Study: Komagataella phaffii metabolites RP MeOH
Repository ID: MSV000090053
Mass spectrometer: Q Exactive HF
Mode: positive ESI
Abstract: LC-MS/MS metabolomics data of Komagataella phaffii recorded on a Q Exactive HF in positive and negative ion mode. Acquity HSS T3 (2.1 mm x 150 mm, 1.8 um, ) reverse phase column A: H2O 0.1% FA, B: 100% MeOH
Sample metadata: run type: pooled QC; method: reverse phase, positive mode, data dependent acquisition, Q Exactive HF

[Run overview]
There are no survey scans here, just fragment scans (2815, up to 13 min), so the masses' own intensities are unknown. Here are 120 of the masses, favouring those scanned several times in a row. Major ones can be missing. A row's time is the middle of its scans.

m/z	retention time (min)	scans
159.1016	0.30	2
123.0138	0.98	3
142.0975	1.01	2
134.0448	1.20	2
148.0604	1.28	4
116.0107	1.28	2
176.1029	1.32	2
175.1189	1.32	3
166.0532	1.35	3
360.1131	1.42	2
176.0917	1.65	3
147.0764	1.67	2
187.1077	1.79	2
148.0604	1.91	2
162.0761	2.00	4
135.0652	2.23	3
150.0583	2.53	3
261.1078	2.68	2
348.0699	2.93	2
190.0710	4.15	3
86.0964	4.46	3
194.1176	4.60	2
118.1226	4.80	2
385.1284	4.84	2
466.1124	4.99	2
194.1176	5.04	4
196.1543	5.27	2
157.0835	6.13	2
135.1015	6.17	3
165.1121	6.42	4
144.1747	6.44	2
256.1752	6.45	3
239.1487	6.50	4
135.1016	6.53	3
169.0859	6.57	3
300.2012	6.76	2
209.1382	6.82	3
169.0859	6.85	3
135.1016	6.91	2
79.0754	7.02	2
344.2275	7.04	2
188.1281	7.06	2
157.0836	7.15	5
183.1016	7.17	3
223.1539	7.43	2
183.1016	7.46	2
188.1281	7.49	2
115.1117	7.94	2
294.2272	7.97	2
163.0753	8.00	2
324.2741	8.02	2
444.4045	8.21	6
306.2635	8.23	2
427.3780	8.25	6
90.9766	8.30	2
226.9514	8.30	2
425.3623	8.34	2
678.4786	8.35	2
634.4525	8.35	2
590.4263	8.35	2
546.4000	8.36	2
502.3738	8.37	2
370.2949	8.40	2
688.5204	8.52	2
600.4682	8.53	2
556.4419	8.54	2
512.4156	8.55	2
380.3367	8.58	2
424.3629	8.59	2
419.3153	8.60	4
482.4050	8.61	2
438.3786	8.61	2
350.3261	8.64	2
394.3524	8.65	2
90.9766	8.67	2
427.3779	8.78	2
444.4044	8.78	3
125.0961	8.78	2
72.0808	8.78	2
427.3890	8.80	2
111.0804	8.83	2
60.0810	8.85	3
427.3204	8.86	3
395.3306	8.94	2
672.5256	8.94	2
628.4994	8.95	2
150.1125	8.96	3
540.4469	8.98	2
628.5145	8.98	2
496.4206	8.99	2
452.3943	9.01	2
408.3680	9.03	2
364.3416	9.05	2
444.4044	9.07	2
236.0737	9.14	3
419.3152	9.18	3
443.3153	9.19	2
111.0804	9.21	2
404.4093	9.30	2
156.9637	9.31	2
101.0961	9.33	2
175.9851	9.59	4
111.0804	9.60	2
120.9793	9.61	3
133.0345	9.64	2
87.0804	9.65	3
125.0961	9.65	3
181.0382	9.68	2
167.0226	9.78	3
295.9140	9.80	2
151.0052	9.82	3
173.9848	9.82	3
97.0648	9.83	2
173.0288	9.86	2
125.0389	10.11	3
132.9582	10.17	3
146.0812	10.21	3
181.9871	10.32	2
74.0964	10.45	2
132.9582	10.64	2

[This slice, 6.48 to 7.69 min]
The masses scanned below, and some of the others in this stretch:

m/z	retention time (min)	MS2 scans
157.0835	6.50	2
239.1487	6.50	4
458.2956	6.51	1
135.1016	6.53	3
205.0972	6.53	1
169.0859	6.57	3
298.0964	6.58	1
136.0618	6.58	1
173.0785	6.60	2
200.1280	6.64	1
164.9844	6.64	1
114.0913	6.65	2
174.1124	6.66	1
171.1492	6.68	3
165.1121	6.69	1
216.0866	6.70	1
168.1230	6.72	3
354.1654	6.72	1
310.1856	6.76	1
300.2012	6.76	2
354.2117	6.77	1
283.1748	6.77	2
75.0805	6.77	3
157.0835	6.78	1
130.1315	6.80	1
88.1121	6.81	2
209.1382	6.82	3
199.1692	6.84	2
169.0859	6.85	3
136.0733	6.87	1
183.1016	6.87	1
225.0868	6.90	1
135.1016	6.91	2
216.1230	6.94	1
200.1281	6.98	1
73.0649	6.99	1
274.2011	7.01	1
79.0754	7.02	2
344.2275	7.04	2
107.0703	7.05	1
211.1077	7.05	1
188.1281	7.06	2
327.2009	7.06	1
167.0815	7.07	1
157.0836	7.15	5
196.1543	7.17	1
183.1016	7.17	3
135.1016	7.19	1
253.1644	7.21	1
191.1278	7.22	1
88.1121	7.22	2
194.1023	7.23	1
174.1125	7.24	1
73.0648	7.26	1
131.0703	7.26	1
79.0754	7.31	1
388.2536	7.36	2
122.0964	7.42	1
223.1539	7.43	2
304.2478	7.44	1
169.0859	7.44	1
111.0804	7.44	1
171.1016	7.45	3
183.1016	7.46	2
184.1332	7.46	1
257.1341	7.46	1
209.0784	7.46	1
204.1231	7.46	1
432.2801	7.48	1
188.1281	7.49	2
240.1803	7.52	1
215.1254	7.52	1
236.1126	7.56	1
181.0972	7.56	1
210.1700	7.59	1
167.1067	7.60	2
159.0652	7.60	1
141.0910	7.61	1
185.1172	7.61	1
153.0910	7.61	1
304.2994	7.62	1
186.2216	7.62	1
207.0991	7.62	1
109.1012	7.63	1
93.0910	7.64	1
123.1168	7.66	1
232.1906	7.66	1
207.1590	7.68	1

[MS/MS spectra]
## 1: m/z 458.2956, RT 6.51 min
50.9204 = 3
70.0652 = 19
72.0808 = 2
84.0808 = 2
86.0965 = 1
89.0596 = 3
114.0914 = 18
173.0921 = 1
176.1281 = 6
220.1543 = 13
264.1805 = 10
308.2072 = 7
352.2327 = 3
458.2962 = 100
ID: Assigned product ions: 220.1543 C10H22NO4+, 114.0914 C6H12NO+, 70.0652 C4H8N+. Ion C20H44NO10+, likely [M+H]+ of C20H43NO10; structure open. Estimated probability 0.81.
Structure candidates for C20H43NO10 [M+H]+, most likely first: OCCOCCOCCOCCNCCOCCOCCOCCOCCOCCO, p=0.34; OCCOCCOCCOCCOCCNCCOCCOCCOCCOCCO, p=0.16; other, p=0.50

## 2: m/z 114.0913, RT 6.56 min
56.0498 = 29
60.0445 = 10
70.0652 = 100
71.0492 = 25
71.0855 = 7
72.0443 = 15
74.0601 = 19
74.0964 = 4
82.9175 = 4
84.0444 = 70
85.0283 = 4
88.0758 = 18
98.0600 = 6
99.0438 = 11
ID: Assigned ions: 84.0444 C4H6NO+, 71.0492 C4H7O+, 70.0652 C4H8N+, 56.0498 C3H6N+. Ion C6H12NO+, likely [M+H]+ of C6H11NO; structure open. Estimated probability 0.82.

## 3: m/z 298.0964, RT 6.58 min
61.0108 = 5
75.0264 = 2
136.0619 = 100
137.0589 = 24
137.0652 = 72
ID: Likely 5'-methylthioadenosine, CSCC1OC(n2cnc3c(N)ncnc32)C(O)C1O (C11H15N5O3S, [M+H]+). Estimated probability 0.80.
Structure candidates for C11H15N5O3S [M+H]+, most likely first: 5'-methylthioadenosine, CSCC1OC(n2cnc3c(N)ncnc32)C(O)C1O, p=0.80; CSCC1OCC(O)(n2cnc3c(N)ncnc32)C1O, p=0.03; other, p=0.17

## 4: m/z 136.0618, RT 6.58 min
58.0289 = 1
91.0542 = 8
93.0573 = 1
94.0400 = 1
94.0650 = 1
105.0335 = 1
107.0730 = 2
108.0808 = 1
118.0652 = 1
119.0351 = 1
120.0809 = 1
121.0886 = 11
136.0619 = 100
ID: Assigned ions: 119.0351 C5H3N4+, 94.0400 C4H4N3+. Composition C5H6N5+; not identified further.

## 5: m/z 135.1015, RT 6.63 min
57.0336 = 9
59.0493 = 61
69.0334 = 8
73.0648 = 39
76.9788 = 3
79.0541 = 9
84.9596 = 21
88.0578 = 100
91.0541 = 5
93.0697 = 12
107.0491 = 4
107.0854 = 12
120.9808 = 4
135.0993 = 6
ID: Assigned product ions: 73.0648 C4H9O+, 69.0334 C4H5O+, 59.0493 C3H7O+, 57.0336 C3H5O+. Ion C6H15O3+, likely [M+H]+ of C6H14O3; structure open.

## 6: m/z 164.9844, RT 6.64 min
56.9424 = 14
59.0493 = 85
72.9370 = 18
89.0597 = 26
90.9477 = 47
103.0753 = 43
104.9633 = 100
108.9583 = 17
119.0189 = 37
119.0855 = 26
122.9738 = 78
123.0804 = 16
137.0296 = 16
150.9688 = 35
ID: Reads as iron adduct ion (FeC3H9O4+). Estimated probability 0.97.

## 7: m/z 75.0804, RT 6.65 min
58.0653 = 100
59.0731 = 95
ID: Ion formula probably C4H11O+. Much of the strong signal is not assigned to this ion.

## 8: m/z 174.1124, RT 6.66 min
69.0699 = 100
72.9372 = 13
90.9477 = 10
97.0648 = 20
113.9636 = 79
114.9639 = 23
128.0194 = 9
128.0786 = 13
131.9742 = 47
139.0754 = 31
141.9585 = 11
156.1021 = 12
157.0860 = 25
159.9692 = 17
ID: Ion C8H16NO3+, likely [M+NH4]+ of C8H12O3; structure open.

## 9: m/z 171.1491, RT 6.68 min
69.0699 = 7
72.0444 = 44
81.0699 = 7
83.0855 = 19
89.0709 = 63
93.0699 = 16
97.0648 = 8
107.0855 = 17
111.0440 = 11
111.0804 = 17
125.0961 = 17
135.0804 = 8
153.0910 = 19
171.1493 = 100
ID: Fragments: 125.0961 C8H13O+, 111.0804 C7H11O+, 107.0855 C8H11+, 89.0709 C3H9N2O+, 83.0855 C6H11+, 72.0444 C3H6NO+. Tentatively 3-Cyclohexyl-1,1-dimethylurea, CN(C)C(=O)NC1CCCCC1 (C9H18N2O, [M+H]+). Estimated probability 0.52.
Structure candidates for C9H18N2O [M+H]+, most likely first: 3-Cyclohexyl-1,1-dimethylurea, CN(C)C(=O)NC1CCCCC1, p=0.52; N,N,4,4,6-pentamethyl-5,6-dihydro-1,3-oxazin-2-amine, CC1CC(C)(C)N=C(N(C)C)O1, p=0.04; other, p=0.44

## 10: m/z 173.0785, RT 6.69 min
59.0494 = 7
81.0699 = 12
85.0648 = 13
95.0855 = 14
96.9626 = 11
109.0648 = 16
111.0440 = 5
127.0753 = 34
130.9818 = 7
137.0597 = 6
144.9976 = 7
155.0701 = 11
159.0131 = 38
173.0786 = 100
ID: Ion formula probably C6H14NaO4+. This spectrum alone may not be enough to confirm it.

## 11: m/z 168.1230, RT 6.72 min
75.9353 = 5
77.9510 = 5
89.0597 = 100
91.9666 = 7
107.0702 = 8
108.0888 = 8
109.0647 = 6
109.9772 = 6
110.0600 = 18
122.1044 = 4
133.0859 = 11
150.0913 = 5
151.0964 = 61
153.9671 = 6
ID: Fragments: 151.0964 C6H15O4+, 133.0859 C6H13O3+, 107.0702 C4H11O3+, 89.0597 C4H9O2+. Tentatively Triethylene glycol, OCCOCCOCCO (C6H14O4, [M+NH4]+). Estimated probability 0.50.
Structure candidates for C6H14O4 [M+NH4]+, most likely first: Triethylene glycol, OCCOCCOCCO, p=0.50; other, p=0.50

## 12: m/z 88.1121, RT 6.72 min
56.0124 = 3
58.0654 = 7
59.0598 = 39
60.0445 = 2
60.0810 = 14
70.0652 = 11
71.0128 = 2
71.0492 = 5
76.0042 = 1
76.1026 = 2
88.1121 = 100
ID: Fragment formulas: 60.0810 C3H10N+, 58.0654 C3H8N+. Ion C5H14N+, likely [M+H]+ of C5H13N; structure open.

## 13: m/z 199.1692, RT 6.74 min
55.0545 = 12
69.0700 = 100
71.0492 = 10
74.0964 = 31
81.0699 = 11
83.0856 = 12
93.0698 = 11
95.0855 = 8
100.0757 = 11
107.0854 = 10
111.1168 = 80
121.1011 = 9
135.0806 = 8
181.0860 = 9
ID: Ion C12H23O2+, likely [M+H]+ of C12H22O2; structure open. Estimated probability 0.86.

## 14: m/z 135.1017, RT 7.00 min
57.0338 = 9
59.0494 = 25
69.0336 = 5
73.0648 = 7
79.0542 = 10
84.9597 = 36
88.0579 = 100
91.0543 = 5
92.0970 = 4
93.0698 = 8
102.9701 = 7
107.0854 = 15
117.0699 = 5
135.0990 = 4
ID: Ion C6H15O3+, likely [M+H]+ of C6H14O3; structure open. Much of the strong signal is not assigned to this ion.

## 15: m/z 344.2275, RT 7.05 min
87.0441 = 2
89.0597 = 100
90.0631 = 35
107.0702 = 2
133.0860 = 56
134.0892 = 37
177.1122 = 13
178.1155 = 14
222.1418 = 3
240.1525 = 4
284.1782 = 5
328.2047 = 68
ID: Tentatively heptaethylene glycol, OCCOCCOCCOCCOCCOCCOCCO (C14H30O8, [M+NH4]+). This ion alone may not settle the call. Estimated probability 0.58.

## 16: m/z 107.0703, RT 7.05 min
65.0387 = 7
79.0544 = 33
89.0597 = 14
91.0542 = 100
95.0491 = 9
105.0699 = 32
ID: Ion C4H11O3+, likely [M+H]+ of C4H10O3; structure open. Much of the strong signal is not assigned to this ion.

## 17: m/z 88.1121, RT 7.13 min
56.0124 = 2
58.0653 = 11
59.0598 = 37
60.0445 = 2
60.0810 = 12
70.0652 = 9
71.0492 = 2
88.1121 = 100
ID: Ion C5H14N+, likely [M+H]+ of C5H13N; structure open.

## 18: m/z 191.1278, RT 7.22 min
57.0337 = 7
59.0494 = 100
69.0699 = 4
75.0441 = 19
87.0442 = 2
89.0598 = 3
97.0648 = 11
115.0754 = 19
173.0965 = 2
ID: Assigned ions: 115.0754 C6H11O2+, 59.0494 C3H7O+. Ion C9H19O4+, likely [M+H]+ of C9H18O4; structure open. Estimated probability 0.81.

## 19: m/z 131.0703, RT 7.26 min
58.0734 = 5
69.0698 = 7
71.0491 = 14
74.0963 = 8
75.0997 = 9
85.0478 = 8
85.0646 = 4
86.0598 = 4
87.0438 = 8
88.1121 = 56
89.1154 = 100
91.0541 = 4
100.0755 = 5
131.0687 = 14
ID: Composition C6H11O3+; not identified further. May be an in-source fragment.

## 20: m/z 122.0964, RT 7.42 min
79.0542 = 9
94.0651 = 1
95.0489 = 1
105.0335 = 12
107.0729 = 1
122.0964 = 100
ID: Ion C8H12N+, likely [M+H]+ of C8H11N; structure open.

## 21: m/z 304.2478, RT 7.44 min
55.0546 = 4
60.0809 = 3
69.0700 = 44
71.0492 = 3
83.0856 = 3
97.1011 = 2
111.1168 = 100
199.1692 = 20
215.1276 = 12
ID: Likely 2,2,4-Trimethyl-1,3-pentadienol diisobutyrate, CC(C)C(=O)OCC(C)(C)C(OC(=O)C(C)C)C(C)C or a close isomer (C16H30O4, [M+NH4]+). Estimated probability 0.88. Class: Carboxylic acids and derivatives.
Structure candidates for C16H30O4 [M+NH4]+, most likely first: 2,2,4-Trimethyl-1,3-pentadienol diisobutyrate, CC(C)C(=O)OCC(C)(C)C(OC(=O)C(C)C)C(C)C, p=0.44; other, p=0.56

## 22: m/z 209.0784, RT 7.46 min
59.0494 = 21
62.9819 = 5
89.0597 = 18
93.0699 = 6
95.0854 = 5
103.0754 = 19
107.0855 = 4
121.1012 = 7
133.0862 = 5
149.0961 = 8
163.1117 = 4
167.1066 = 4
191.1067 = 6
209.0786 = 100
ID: Fragments: 133.0862 C6H13O3+, 103.0754 C5H11O2+, 95.0854 C7H11+, 93.0699 C7H9+, 89.0597 C4H9O2+, 59.0494 C3H7O+. Ion C9H14NaO4+, likely [M+Na]+ of C9H14O4; structure open. Estimated probability 0.77.

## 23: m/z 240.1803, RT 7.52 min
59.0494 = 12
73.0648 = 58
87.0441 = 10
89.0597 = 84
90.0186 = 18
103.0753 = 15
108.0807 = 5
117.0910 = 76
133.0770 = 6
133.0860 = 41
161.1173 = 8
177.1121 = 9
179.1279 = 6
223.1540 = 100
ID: Assigned ions: 223.1540 C10H23O5+, 89.0597 C4H9O2+. Likely 3,6,9,12-Tetraoxatetradecan-1-ol, CCOCCOCCOCCOCCO (C10H22O5, [M+NH4]+). Estimated probability 0.74. Class: Organooxygen compounds.
Structure candidates for C10H22O5 [M+NH4]+, most likely first: 3,6,9,12-Tetraoxatetradecan-1-ol, CCOCCOCCOCCOCCO, p=0.74; other, p=0.26

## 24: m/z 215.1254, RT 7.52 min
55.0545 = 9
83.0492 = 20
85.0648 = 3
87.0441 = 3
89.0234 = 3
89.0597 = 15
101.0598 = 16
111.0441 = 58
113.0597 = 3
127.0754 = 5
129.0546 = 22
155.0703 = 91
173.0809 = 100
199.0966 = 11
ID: Composition C9H20NaO4+; not identified further. This ion alone may not settle the call. Much of the strong signal is not assigned to this ion.

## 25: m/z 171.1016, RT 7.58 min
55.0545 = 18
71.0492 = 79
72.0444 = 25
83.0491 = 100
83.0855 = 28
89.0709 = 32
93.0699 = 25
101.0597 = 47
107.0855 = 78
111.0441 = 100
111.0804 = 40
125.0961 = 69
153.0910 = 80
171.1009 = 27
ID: Assigned product ions: 111.0441 C6H7O2+, 83.0491 C5H7O+. Ion C9H15O3+, likely [M+H]+ of C9H14O3; structure open. Estimated probability 0.82.
Structure candidates for C9H14O3 [M+H]+, most likely first: 4-hydroxybut-2-enyl 2-methylbut-2-enoate, CC=C(C)C(=O)OCC=CCO, p=0.11; other, p=0.89

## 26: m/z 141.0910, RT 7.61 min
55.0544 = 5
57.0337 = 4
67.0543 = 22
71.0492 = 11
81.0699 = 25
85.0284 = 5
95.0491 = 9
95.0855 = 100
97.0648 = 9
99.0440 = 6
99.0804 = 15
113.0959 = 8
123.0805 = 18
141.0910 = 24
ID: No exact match. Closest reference: FA 9:2 ([M+H]+ 155.1067), shifted by -14.0157 (-CH2). That gives C8H12O2 ([M+H]+). Likely change: one CH2 fewer (demethylated form or lower homolog). The scaffold is a hypothesis.

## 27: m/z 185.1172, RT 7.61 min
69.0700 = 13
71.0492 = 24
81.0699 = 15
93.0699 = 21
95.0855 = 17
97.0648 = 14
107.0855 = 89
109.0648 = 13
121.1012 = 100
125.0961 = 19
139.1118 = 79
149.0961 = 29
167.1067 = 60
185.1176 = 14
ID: Composition C10H17O3+; not identified further. Estimated probability 0.99.

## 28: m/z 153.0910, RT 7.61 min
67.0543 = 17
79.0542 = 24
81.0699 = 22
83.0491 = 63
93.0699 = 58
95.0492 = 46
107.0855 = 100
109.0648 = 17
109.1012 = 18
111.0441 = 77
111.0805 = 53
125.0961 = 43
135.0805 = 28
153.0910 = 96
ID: Assigned ions: 111.0805 C7H11O+, 111.0441 C6H7O2+, 107.0855 C8H11+, 95.0492 C6H7O+, 93.0699 C7H9+, 83.0491 C5H7O+. Composition C9H13O2+; not identified further. Estimated probability 0.99.

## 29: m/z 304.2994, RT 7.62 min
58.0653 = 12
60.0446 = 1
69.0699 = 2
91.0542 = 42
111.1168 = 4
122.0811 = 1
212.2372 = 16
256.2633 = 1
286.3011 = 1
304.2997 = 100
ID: Composition C21H38N+; not identified further. Estimated probability 1.00.

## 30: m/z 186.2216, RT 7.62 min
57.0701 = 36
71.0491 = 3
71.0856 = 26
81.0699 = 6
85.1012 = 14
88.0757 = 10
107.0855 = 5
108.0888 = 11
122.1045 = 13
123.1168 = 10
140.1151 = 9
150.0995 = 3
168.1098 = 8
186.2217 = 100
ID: Peaks explained: 85.1012 C6H13+, 71.0856 C5H11+, 57.0701 C4H9+. Composition C12H28N+; not identified further. Estimated probability 0.99. Class: Organonitrogen compounds.

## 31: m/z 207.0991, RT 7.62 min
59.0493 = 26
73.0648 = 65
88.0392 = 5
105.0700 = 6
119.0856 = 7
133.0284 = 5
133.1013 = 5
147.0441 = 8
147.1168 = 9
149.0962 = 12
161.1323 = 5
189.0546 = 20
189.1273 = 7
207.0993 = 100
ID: Ion C10H16NaO3+, likely [M+Na]+ of C10H16O3; structure open. This ion alone may not settle the call. Estimated probability 0.78.

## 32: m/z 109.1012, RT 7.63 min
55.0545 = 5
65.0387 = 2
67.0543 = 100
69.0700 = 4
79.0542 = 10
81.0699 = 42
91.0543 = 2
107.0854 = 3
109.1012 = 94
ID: Composition C8H13+; not identified further. Estimated probability 1.00.

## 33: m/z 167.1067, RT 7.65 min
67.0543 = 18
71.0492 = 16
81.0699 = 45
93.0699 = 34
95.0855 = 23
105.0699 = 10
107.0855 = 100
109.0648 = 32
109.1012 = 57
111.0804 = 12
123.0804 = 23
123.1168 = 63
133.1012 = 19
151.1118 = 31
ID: Composition C10H15O2+; not identified further. Estimated probability 1.00.

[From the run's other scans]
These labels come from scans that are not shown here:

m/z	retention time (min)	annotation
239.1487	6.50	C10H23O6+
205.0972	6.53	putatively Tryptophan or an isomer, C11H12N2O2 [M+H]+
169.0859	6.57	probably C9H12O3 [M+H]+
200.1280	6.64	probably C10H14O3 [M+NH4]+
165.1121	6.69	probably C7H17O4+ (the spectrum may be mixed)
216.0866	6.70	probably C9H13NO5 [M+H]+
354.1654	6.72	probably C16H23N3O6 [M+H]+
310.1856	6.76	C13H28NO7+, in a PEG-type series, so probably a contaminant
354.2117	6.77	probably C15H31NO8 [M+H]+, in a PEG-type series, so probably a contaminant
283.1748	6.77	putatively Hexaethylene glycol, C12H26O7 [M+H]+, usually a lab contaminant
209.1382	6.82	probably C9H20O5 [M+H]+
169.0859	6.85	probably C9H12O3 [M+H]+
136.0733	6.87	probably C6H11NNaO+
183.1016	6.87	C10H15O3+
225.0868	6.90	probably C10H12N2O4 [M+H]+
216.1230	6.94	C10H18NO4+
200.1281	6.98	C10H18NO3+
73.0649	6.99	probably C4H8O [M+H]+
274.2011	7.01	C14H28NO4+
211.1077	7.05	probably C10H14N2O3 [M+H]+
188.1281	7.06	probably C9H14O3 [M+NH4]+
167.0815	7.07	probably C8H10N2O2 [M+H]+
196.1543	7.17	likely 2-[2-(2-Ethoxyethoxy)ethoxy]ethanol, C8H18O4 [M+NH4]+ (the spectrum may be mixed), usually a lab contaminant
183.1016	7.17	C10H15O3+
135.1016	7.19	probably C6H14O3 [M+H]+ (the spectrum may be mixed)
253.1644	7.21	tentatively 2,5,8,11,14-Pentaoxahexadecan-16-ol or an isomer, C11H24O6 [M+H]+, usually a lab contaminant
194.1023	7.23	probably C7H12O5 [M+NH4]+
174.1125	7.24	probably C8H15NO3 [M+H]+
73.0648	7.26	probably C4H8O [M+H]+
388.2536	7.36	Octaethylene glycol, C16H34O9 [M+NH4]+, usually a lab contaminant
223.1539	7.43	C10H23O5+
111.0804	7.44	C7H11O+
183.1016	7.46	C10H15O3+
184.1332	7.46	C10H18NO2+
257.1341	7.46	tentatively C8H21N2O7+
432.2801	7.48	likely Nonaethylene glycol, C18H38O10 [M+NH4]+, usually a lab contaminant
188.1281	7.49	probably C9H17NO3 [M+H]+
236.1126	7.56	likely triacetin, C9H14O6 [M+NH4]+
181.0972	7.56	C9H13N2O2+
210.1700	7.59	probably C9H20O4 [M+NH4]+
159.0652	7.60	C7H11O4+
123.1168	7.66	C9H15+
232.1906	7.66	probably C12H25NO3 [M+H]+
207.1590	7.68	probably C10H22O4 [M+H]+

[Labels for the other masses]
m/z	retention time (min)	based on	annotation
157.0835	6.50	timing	probably [M+Na]+ of the molecule that gives 135.1016 (C6H14O3)
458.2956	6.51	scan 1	probably C20H43NO10 [M+H]+
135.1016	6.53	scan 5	probably C6H14O3 [M+H]+
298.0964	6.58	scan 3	likely 5'-methylthioadenosine, C11H15N5O3S [M+H]+
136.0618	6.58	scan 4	probably C5H6N5+
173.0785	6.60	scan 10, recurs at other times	tentatively C6H14NaO4+ (perhaps background, or a peak's tail)
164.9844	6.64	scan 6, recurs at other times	probably an iron adduct ion (perhaps background, or a peak's tail)
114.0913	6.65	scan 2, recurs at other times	probably C6H11NO [M+H]+ (perhaps background, or a peak's tail)
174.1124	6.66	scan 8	probably C8H12O3 [M+NH4]+
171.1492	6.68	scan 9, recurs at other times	tentatively 3-Cyclohexyl-1,1-dimethylurea, C9H18N2O [M+H]+ (perhaps background, or a peak's tail)
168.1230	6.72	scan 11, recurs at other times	tentatively Triethylene glycol, C6H14O4 [M+NH4]+, usually a lab contaminant (perhaps background, or a peak's tail)
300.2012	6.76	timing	probably [M+NH4]+ of the molecule that gives 283.1748 (putatively Hexaethylene glycol), usually a lab contaminant
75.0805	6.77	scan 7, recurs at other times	tentatively C4H11O+ (the spectrum may be mixed) (perhaps background, or a peak's tail)
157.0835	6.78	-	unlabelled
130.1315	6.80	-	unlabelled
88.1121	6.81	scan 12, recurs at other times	probably C5H13N [M+H]+ (perhaps background, or a peak's tail)
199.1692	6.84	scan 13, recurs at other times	probably C12H22O2 [M+H]+ (perhaps background, or a peak's tail)
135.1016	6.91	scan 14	probably C6H14O3 [M+H]+ (the spectrum may be mixed)
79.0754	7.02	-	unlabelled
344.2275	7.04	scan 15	tentatively heptaethylene glycol, C14H30O8 [M+NH4]+, usually a lab contaminant
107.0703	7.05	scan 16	probably C4H10O3 [M+H]+ (the spectrum may be mixed)
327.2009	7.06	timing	probably [M+H]+ of the molecule that gives 344.2275 (tentatively heptaethylene glycol), usually a lab contaminant
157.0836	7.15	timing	probably [M+Na]+ of the molecule that gives 135.1016 (C6H14O3)
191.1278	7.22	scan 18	probably C9H18O4 [M+H]+
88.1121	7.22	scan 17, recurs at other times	probably C5H13N [M+H]+ (perhaps background, or a peak's tail)
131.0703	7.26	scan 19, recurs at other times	probably C6H11O3+ (perhaps background, or a peak's tail)
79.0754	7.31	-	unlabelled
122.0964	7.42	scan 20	probably C8H11N [M+H]+
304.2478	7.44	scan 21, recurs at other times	likely 2,2,4-Trimethyl-1,3-pentadienol diisobutyrate or an isomer, C16H30O4 [M+NH4]+, usually a lab contaminant (perhaps background, or a peak's tail)
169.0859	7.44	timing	probably [M+H-H2O]+ of the molecule that gives 209.0784 (C9H14O4)
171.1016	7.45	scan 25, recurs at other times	probably C9H14O3 [M+H]+ (perhaps background, or a peak's tail)
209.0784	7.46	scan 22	probably C9H14O4 [M+Na]+
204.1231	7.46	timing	probably [M+NH4]+ of the molecule that gives 209.0784 (C9H14O4)
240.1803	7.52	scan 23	likely 3,6,9,12-Tetraoxatetradecan-1-ol, C10H22O5 [M+NH4]+, usually a lab contaminant
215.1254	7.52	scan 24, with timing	probably [M+Na]+ of the molecule that gives 210.1700 (C9H20O4)
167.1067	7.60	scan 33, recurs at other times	C10H15O2+ (perhaps background, or a peak's tail)
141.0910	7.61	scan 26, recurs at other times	probably C8H12O2 [M+H]+ (perhaps background, or a peak's tail)
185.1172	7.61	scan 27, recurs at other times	C10H17O3+ (perhaps background, or a peak's tail)
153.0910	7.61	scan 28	C9H13O2+
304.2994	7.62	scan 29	C21H38N+
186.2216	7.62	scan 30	C12H28N+
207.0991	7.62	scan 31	probably C10H16O3 [M+Na]+
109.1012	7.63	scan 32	C8H13+
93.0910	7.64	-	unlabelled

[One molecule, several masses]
- At 6.53 min, 2 masses probably come from one molecule, C6H14O3: 135.1016 [M+H]+ and 157.0835 [M+Na]+.
- At 6.77 min, 2 masses probably come from one molecule, putatively Hexaethylene glycol (C12H26O7), usually a lab contaminant: 283.1748 [M+H]+ and 300.2012 [M+NH4]+.
- At 7.04 min, 2 masses probably come from one molecule, tentatively heptaethylene glycol (C14H30O8), usually a lab contaminant: 344.2275 [M+NH4]+ and 327.2009 [M+H]+.
- At 7.19 min, 2 masses probably come from one molecule, C6H14O3: 135.1016 [M+H]+ and 157.0836 [M+Na]+.
- At 7.46 min, 3 masses probably come from one molecule, C9H14O4: 209.0784 [M+Na]+, 204.1231 [M+NH4]+ and 169.0859 [M+H-H2O]+.
- At 7.59 min, 2 masses probably come from one molecule, C9H20O4: 210.1700 [M+NH4]+ and 215.1254 [M+Na]+.